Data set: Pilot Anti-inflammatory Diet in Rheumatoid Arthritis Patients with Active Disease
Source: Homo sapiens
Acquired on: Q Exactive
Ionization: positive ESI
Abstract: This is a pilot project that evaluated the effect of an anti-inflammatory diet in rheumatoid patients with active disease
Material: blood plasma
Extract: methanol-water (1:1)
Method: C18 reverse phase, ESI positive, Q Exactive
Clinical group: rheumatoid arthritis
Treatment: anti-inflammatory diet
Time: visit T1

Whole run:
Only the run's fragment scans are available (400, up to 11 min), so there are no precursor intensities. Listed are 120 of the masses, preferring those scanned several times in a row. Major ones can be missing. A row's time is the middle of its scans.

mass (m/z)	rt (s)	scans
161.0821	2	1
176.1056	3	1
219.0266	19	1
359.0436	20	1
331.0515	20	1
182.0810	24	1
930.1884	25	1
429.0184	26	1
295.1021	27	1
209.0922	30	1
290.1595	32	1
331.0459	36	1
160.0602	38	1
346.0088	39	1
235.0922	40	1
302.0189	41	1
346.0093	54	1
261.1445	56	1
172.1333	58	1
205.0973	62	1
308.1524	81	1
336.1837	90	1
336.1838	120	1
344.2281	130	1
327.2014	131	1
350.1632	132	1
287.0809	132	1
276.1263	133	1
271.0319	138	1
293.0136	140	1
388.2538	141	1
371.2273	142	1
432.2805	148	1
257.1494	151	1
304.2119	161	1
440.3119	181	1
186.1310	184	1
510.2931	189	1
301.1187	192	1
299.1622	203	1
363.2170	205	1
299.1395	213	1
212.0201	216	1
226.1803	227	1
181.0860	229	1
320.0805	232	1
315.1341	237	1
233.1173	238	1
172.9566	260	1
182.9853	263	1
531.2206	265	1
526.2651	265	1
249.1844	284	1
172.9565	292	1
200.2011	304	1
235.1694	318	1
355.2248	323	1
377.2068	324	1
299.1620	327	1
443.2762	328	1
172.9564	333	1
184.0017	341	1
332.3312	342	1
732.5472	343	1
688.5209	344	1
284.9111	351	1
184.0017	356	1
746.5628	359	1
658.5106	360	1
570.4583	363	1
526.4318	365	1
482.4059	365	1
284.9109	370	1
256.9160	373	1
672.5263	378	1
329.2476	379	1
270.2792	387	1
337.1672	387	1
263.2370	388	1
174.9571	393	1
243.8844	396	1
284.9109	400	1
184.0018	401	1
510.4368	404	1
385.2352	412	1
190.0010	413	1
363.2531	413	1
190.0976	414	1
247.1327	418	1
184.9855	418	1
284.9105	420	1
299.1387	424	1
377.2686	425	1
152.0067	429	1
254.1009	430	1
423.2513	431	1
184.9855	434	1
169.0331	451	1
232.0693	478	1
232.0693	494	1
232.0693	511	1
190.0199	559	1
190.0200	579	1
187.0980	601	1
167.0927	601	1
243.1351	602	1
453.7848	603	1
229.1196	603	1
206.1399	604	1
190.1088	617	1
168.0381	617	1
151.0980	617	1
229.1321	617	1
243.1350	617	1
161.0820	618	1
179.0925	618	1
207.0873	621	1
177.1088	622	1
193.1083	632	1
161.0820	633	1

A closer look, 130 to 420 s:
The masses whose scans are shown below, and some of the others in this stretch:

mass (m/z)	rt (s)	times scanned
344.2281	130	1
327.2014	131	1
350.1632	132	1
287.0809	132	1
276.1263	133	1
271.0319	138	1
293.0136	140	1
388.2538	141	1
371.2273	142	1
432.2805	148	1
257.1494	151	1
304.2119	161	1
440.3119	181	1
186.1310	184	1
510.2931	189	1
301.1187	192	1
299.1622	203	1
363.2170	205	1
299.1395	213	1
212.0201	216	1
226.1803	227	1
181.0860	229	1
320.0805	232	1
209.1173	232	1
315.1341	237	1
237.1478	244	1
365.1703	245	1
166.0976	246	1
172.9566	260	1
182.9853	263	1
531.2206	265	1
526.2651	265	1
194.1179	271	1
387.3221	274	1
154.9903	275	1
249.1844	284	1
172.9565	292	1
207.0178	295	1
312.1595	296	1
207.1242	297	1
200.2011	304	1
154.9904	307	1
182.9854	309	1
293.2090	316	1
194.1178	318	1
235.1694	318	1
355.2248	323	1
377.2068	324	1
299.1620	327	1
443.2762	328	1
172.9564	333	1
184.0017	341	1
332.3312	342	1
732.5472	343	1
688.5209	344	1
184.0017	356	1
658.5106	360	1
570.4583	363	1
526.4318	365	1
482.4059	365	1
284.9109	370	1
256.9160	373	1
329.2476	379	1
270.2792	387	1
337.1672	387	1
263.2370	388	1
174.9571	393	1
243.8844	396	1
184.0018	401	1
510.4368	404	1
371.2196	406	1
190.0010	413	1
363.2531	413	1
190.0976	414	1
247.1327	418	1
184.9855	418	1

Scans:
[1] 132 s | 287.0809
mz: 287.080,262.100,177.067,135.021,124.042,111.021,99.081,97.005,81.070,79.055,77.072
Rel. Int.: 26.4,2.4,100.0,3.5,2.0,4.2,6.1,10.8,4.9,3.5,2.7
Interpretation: Fragment formulas: 177.067 C7H14O3P+, 99.081 C6H11O+, 97.005 CH6O3P+. [M+H]+ of C9H20O6P2, probably CCC1(COP(C)(=O)OC)COP(C)(=O)OC1. Estimated probability 0.78.
Ranked candidates for C9H20O6P2 [M+H]+: 0.78 CCC1(COP(C)(=O)OC)COP(C)(=O)OC1; 0.22 other

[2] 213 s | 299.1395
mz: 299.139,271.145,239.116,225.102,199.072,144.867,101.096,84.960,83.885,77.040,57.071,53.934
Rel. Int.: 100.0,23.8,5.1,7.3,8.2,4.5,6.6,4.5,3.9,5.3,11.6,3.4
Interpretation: Assigned ions: 271.145 C16H19N2O2+, 225.102 C14H13N2O+, 57.071 C4H9+. Tentative composition C17H19N2O3+. Estimated probability 0.50.

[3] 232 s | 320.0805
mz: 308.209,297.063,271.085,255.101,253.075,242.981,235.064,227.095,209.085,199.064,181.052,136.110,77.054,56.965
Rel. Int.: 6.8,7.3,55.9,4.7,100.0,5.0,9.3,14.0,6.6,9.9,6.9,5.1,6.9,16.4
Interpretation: Likely metal adduct ion. Estimated probability 0.54.

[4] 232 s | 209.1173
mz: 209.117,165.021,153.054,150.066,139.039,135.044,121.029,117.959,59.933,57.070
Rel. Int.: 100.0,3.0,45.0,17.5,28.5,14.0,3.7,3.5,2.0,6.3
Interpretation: Fragment formulas: 153.054 C8H9O3+, 139.039 C7H7O3+, 135.044 C8H7O2+. Ion C12H17O3+, likely [M+H]+ of C12H16O3; structure open. Estimated probability 0.72.

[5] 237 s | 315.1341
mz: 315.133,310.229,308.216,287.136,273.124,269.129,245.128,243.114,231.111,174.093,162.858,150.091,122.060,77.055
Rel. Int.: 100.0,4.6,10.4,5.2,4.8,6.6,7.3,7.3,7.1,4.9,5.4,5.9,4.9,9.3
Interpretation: Assigned product ions: 269.129 C16H17N2O2+, 245.128 C14H17N2O2+, 243.114 C14H15N2O2+. Tentative composition C17H19N2O4+.

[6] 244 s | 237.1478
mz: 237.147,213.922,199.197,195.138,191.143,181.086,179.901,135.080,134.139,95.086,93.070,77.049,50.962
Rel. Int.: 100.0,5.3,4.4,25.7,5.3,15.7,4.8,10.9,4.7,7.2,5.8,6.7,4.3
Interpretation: Ranked ion formulas (unconfirmed): C14H21O3+ 0.57. Assuming C14H21O3+: fragment formulas: 195.138 C12H19O2+, 191.143 C13H19O+, 181.086 C10H13O3+, 135.080 C9H11O+, 95.086 C7H11+, 93.070 C7H9+. Precursor loses C2H2O to 195.138, CH2O2 to 191.143, C4H8 to 181.086.

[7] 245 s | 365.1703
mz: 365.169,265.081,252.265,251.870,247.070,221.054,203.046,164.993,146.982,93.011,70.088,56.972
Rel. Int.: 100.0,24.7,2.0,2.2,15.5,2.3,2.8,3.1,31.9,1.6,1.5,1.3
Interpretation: Assigned ions: 265.081 C8H19NaO6P+, 247.070 C8H17NaO5P+, 221.054 C6H15NaO5P+, 164.993 C2H7NaO5P+, 146.982 C2H5NaO4P+. [M+Na]+ of C14H31O7P, probably bis(2-butoxyethyl) 2-hydroxyethyl phosphate, CCCCOCCOP(=O)(OCCO)OCCOCCCC. Estimated probability 0.73. Likely class: Organic phosphoric acids and derivatives.
Ranked candidates for C14H31O7P [M+Na]+: 0.73 bis(2-butoxyethyl) 2-hydroxyethyl phosphate, CCCCOCCOP(=O)(OCCO)OCCOCCCC; 0.27 other

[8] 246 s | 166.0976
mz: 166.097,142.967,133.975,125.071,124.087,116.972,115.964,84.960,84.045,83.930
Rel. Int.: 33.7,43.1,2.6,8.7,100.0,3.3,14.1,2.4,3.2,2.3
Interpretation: Peaks explained: 125.071 C6H9N2O+, 124.087 C6H10N3+. Ion C8H12N3O+, likely [M+H]+ of C8H11N3O; structure open. Estimated probability 0.88.
Ranked candidates for C8H11N3O [M+H]+: 0.08 N-(2,5-dimethylpyrimidin-4-yl)acetamide, CC(=O)Nc1nc(C)ncc1C (in silico); 0.04 N-(4,6-dimethylpyrimidin-2-yl)acetamide, CC(=O)Nc1nc(C)cc(C)n1; 0.88 other

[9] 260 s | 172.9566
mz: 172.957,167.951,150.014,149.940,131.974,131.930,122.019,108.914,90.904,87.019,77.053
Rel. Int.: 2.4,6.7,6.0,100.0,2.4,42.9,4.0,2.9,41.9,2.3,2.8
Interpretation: Likely inorganic or metal-containing ion. Estimated probability 0.80.

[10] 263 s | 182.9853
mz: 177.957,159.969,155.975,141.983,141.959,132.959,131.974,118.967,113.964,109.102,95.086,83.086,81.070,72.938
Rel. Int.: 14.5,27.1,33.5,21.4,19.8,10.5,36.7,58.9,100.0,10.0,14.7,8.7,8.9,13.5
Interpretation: Likely inorganic or metal-containing ion. Estimated probability 0.80.

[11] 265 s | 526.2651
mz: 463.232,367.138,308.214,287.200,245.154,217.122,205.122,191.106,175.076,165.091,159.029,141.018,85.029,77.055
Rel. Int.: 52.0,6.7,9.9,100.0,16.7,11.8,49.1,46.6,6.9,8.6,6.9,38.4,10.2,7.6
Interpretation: Assigned product ions: 463.232 C25H35O8+, 287.200 C19H27O2+, 245.154 C16H21O2+, 205.122 C13H17O2+, 191.106 C12H15O2+, 141.018 C6H5O4+. Ion C26H40NO10+, likely [M+NH4]+ of C26H36O10; structure open. Estimated probability 0.85. Likely class: Prenol lipids.

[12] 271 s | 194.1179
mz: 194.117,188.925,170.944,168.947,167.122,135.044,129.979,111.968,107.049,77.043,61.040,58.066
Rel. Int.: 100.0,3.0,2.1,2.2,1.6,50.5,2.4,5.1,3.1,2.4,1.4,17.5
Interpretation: Assigned ions: 135.044 C8H7O2+, 107.049 C7H7O+, 58.066 C3H8N+. [M]+ of C11H16NO2; best candidate, uncertain: (4-carboxyphenyl)methyl-trimethylazanium, C[N+](C)(C)Cc1ccc(C(=O)O)cc1. Estimated probability 0.57.
Ranked candidates for C11H16NO2 [M]+: 0.57 (4-carboxyphenyl)methyl-trimethylazanium, C[N+](C)(C)Cc1ccc(C(=O)O)cc1; 0.06 (3-carboxyphenyl)methyl-trimethylazanium, C[N+](C)(C)Cc1cccc(C(=O)O)c1; 0.37 other

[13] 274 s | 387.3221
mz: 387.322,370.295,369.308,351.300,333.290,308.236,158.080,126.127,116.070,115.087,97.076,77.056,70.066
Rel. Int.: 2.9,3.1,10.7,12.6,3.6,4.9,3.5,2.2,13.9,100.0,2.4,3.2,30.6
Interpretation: Fragment formulas: 351.300 C21H39N2O2+, 116.070 C5H10NO2+, 115.087 C5H11N2O+, 70.066 C4H8N+. Tentatively 3-hydroxyhexadecanoyl ornithine, CCCCCCCCCCCCCC(O)CC(=O)NC(CCCN)C(=O)O or a related isomer (C21H42N2O4, [M+H]+). Estimated probability 0.56. Likely class: Carboxylic acids and derivatives.

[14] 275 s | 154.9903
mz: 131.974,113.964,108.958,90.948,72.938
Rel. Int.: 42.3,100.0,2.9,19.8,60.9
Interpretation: Likely inorganic or metal-containing ion. Estimated probability 0.80.

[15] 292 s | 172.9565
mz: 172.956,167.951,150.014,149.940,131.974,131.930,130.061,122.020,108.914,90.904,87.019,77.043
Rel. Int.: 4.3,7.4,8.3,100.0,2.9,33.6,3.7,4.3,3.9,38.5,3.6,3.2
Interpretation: Likely inorganic or metal-containing ion. Estimated probability 0.80.

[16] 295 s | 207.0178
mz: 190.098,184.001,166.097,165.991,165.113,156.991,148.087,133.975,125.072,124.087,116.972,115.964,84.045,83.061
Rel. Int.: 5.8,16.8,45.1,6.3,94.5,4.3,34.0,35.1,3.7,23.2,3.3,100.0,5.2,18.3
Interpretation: Small ions: 84.045 C4H6NO+, 83.061 C4H7N2+.

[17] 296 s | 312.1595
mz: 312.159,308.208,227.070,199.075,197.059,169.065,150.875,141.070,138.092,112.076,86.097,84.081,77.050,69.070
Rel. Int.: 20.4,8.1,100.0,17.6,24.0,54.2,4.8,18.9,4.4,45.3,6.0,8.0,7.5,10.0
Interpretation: Peaks explained: 227.070 C14H11O3+, 169.065 C12H9O+. [M+H]+ of C19H21NO3, probably Piperettine, O=C(C=CC=CC=Cc1ccc2c(c1)OCO2)N1CCCCC1. Estimated probability 0.70. Likely class: Benzodioxoles.
Ranked candidates for C19H21NO3 [M+H]+: 0.70 Piperettine, O=C(C=CC=CC=Cc1ccc2c(c1)OCO2)N1CCCCC1; 0.30 other

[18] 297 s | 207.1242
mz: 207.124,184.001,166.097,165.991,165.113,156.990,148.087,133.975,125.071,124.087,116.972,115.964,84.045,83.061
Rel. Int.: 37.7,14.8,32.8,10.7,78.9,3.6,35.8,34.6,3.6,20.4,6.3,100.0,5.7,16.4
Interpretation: Composition C10H15N4O+; not identified further. Estimated probability 0.95.

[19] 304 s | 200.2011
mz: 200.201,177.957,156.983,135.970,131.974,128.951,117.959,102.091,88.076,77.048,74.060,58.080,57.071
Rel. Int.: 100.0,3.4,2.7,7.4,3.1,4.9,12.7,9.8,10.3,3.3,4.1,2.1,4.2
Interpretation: Composition C12H26NO+; not identified further.

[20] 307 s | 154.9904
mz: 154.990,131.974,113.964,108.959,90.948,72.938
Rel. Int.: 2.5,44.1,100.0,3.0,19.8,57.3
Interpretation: Likely inorganic or metal-containing ion. Estimated probability 0.80.

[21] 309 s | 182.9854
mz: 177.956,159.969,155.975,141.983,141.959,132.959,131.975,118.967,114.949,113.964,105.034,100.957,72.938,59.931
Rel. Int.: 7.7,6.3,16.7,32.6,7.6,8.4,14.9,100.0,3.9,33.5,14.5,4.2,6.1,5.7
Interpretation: Likely inorganic or metal-containing ion. Estimated probability 0.80.

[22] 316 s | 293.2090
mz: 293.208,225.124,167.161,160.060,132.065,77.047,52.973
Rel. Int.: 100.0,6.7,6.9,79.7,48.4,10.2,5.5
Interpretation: Tentative composition C16H30NaO3+. This ion alone may not settle the call. Some main peaks are unassigned, so the spectrum may be mixed.

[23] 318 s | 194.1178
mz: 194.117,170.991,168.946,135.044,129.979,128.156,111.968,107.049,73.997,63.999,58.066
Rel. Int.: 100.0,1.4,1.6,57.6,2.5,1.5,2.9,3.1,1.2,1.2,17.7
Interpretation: Fragment formulas: 135.044 C8H7O2+, 107.049 C7H7O+, 58.066 C3H8N+. [M]+ of C11H16NO2; best candidate, uncertain: (4-carboxyphenyl)methyl-trimethylazanium, C[N+](C)(C)Cc1ccc(C(=O)O)cc1. Estimated probability 0.58.
Ranked candidates for C11H16NO2 [M]+: 0.58 (4-carboxyphenyl)methyl-trimethylazanium, C[N+](C)(C)Cc1ccc(C(=O)O)cc1; 0.06 (3-carboxyphenyl)methyl-trimethylazanium, C[N+](C)(C)Cc1cccc(C(=O)O)c1; 0.36 other

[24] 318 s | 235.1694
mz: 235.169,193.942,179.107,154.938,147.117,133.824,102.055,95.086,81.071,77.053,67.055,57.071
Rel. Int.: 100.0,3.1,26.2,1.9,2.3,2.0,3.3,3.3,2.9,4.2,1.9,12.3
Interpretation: Fragments: 179.107 C11H15O2+, 147.117 C11H15+, 95.086 C7H11+, 81.071 C6H9+, 67.055 C5H7+, 57.071 C4H9+. [M+H]+ of C15H22O2, probably 3,5-Ditert-butyl-4-hydroxybenzaldehyde, CC(C)(C)c1cc(C=O)cc(C(C)(C)C)c1O. Estimated probability 0.83.
Ranked candidates for C15H22O2 [M+H]+: 0.83 3,5-Ditert-butyl-4-hydroxybenzaldehyde, CC(C)(C)c1cc(C=O)cc(C(C)(C)C)c1O; 0.06 3,5-Di-tert-butylsalicylaldehyde, CC(C)(C)c1cc(C=O)c(O)c(C(C)(C)C)c1; 0.11 other

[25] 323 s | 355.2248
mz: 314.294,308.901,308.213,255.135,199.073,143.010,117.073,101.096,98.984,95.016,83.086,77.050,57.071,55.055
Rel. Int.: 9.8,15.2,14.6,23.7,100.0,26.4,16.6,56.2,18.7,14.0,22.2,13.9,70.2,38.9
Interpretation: Ion C16H36O6P+, likely [M+H]+ of C16H35O6P; structure open. Estimated probability 0.86.
Ranked candidates for C16H35O6P [M+H]+: 0.21 CCCCOCCOP(=O)(OCCCC)OCCOCCCC (in silico); 0.79 other

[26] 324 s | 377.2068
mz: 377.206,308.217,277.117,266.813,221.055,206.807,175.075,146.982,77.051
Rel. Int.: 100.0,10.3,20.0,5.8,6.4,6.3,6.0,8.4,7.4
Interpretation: Comes out with scan 25, and together they fit one molecule, C16H35O6P, as [M+H]+ there and [M+Na]+ here. That would make the ion C16H35NaO6P+.

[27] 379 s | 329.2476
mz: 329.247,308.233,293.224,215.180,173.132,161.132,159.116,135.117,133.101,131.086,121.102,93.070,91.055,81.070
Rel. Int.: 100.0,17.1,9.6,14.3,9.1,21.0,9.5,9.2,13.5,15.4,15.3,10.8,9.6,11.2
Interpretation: Fragment formulas: 161.132 C12H17+, 131.086 C10H11+. Probably FA 22:6, C22H32O2, as [M+H]+. Estimated probability 0.83.

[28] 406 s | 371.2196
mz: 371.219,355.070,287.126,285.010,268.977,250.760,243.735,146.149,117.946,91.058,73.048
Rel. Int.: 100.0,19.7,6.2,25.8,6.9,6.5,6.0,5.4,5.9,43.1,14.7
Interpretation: Likely siloxane background ion. Estimated probability 0.95.

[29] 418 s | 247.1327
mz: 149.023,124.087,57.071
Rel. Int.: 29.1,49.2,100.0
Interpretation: Peaks explained: 149.023 C8H5O3+, 57.071 C4H9+. Tentative composition C15H19O3+. Estimated probability 0.74.

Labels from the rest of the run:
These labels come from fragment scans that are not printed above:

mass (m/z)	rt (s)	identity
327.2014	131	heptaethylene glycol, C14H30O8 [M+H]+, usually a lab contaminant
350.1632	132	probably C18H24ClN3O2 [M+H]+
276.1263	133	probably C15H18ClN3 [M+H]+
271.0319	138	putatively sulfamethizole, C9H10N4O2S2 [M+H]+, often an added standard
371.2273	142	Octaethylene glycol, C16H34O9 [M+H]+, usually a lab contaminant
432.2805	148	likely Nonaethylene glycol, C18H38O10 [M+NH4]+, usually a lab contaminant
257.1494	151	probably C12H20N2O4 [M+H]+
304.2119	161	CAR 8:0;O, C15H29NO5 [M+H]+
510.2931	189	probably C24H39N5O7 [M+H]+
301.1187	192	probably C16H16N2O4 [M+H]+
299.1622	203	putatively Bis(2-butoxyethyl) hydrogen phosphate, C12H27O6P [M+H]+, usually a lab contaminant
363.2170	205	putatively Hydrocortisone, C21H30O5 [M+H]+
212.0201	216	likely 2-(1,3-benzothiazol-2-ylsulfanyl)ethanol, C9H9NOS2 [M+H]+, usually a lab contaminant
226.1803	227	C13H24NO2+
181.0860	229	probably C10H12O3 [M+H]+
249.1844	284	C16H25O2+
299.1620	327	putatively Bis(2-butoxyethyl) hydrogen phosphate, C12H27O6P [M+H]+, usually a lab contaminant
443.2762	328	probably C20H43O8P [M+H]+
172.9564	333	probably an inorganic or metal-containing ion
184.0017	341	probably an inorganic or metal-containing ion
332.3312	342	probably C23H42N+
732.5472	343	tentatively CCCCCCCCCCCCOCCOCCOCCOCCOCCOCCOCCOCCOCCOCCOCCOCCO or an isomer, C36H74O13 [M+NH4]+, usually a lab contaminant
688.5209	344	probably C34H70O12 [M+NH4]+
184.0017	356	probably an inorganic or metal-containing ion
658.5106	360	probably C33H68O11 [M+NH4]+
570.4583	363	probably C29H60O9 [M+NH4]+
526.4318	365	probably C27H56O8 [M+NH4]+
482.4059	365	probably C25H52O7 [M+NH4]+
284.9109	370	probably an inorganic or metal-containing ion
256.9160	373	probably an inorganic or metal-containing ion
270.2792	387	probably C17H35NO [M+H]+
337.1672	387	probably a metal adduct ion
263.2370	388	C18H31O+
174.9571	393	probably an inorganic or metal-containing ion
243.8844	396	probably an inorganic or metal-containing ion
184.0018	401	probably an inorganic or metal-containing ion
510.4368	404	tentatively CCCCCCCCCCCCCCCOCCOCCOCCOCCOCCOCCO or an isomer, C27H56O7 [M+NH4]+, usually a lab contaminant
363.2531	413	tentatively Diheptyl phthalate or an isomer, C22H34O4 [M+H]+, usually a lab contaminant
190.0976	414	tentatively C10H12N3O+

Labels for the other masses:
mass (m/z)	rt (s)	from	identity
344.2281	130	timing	probably [M+NH4]+ of the molecule that gives 327.2014 (heptaethylene glycol), usually a lab contaminant
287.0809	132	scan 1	likely CCC1(COP(C)(=O)OC)COP(C)(=O)OC1, C9H20O6P2 [M+H]+, usually a lab contaminant
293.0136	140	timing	probably [M+Na]+ of the molecule that gives 271.0319 (putatively sulfamethizole), often an added standard
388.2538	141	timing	probably [M+NH4]+ of the molecule that gives 371.2273 (Octaethylene glycol), usually a lab contaminant
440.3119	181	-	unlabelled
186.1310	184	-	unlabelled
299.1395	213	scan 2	tentatively C17H19N2O3+
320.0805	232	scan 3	probably a metal adduct ion
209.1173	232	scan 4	probably C12H16O3 [M+H]+
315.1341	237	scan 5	tentatively C17H19N2O4+
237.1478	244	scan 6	unlabelled
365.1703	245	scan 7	likely bis(2-butoxyethyl) 2-hydroxyethyl phosphate, C14H31O7P [M+Na]+, usually a lab contaminant
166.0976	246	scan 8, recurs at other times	probably C8H11N3O [M+H]+ (perhaps background, or a peak's tail)
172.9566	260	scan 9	probably an inorganic or metal-containing ion
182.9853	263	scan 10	probably an inorganic or metal-containing ion
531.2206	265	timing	probably [M+Na]+ of the molecule that gives 526.2651 (C26H36O10)
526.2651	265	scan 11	probably C26H36O10 [M+NH4]+
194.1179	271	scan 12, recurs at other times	tentatively (4-carboxyphenyl)methyl-trimethylazanium, C11H16NO2 [M]+, usually a lab contaminant (perhaps background, or a peak's tail)
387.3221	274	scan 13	tentatively 3-hydroxyhexadecanoyl ornithine or an isomer, C21H42N2O4 [M+H]+
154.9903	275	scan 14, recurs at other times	probably an inorganic or metal-containing ion (perhaps background, or a peak's tail)
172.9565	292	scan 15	probably an inorganic or metal-containing ion
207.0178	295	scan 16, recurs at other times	unlabelled (perhaps background, or a peak's tail)
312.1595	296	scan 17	likely Piperettine, C19H21NO3 [M+H]+
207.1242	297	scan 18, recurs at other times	C10H15N4O+ (perhaps background, or a peak's tail)
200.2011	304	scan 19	probably C12H26NO+
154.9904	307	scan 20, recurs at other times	probably an inorganic or metal-containing ion (perhaps background, or a peak's tail)
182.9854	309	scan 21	probably an inorganic or metal-containing ion
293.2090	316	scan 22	tentatively C16H30NaO3+ (the spectrum may be mixed)
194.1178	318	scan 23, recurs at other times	tentatively (4-carboxyphenyl)methyl-trimethylazanium, C11H16NO2 [M]+, usually a lab contaminant (perhaps background, or a peak's tail)
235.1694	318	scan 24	likely 3,5-Ditert-butyl-4-hydroxybenzaldehyde, C15H22O2 [M+H]+, usually a lab contaminant
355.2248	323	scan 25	probably C16H35O6P [M+H]+
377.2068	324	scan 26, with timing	probably [M+Na]+ of the molecule that gives 355.2248 (C16H35O6P)
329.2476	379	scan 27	likely FA 22:6, C22H32O2 [M+H]+
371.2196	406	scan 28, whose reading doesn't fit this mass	unlabelled
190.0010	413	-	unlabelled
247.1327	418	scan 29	tentatively C15H19O3+
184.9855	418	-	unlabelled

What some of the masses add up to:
- At 131 s, 2 masses probably come from one molecule, heptaethylene glycol (C14H30O8), usually a lab contaminant: 327.2014 [M+H]+ and 344.2281 [M+NH4]+.
- At 138 s, 2 masses probably come from one molecule, putatively sulfamethizole (C9H10N4O2S2), often an added standard: 271.0319 [M+H]+ and 293.0136 [M+Na]+.
- At 142 s, 2 masses probably come from one molecule, Octaethylene glycol (C16H34O9), usually a lab contaminant: 371.2273 [M+H]+ and 388.2538 [M+NH4]+.
- At 265 s, 2 masses probably come from one molecule, C26H36O10: 526.2651 [M+NH4]+ and 531.2206 [M+Na]+.
- At 323 s, 2 masses probably come from one molecule, C16H35O6P: 355.2248 [M+H]+ and 377.2068 [M+Na]+.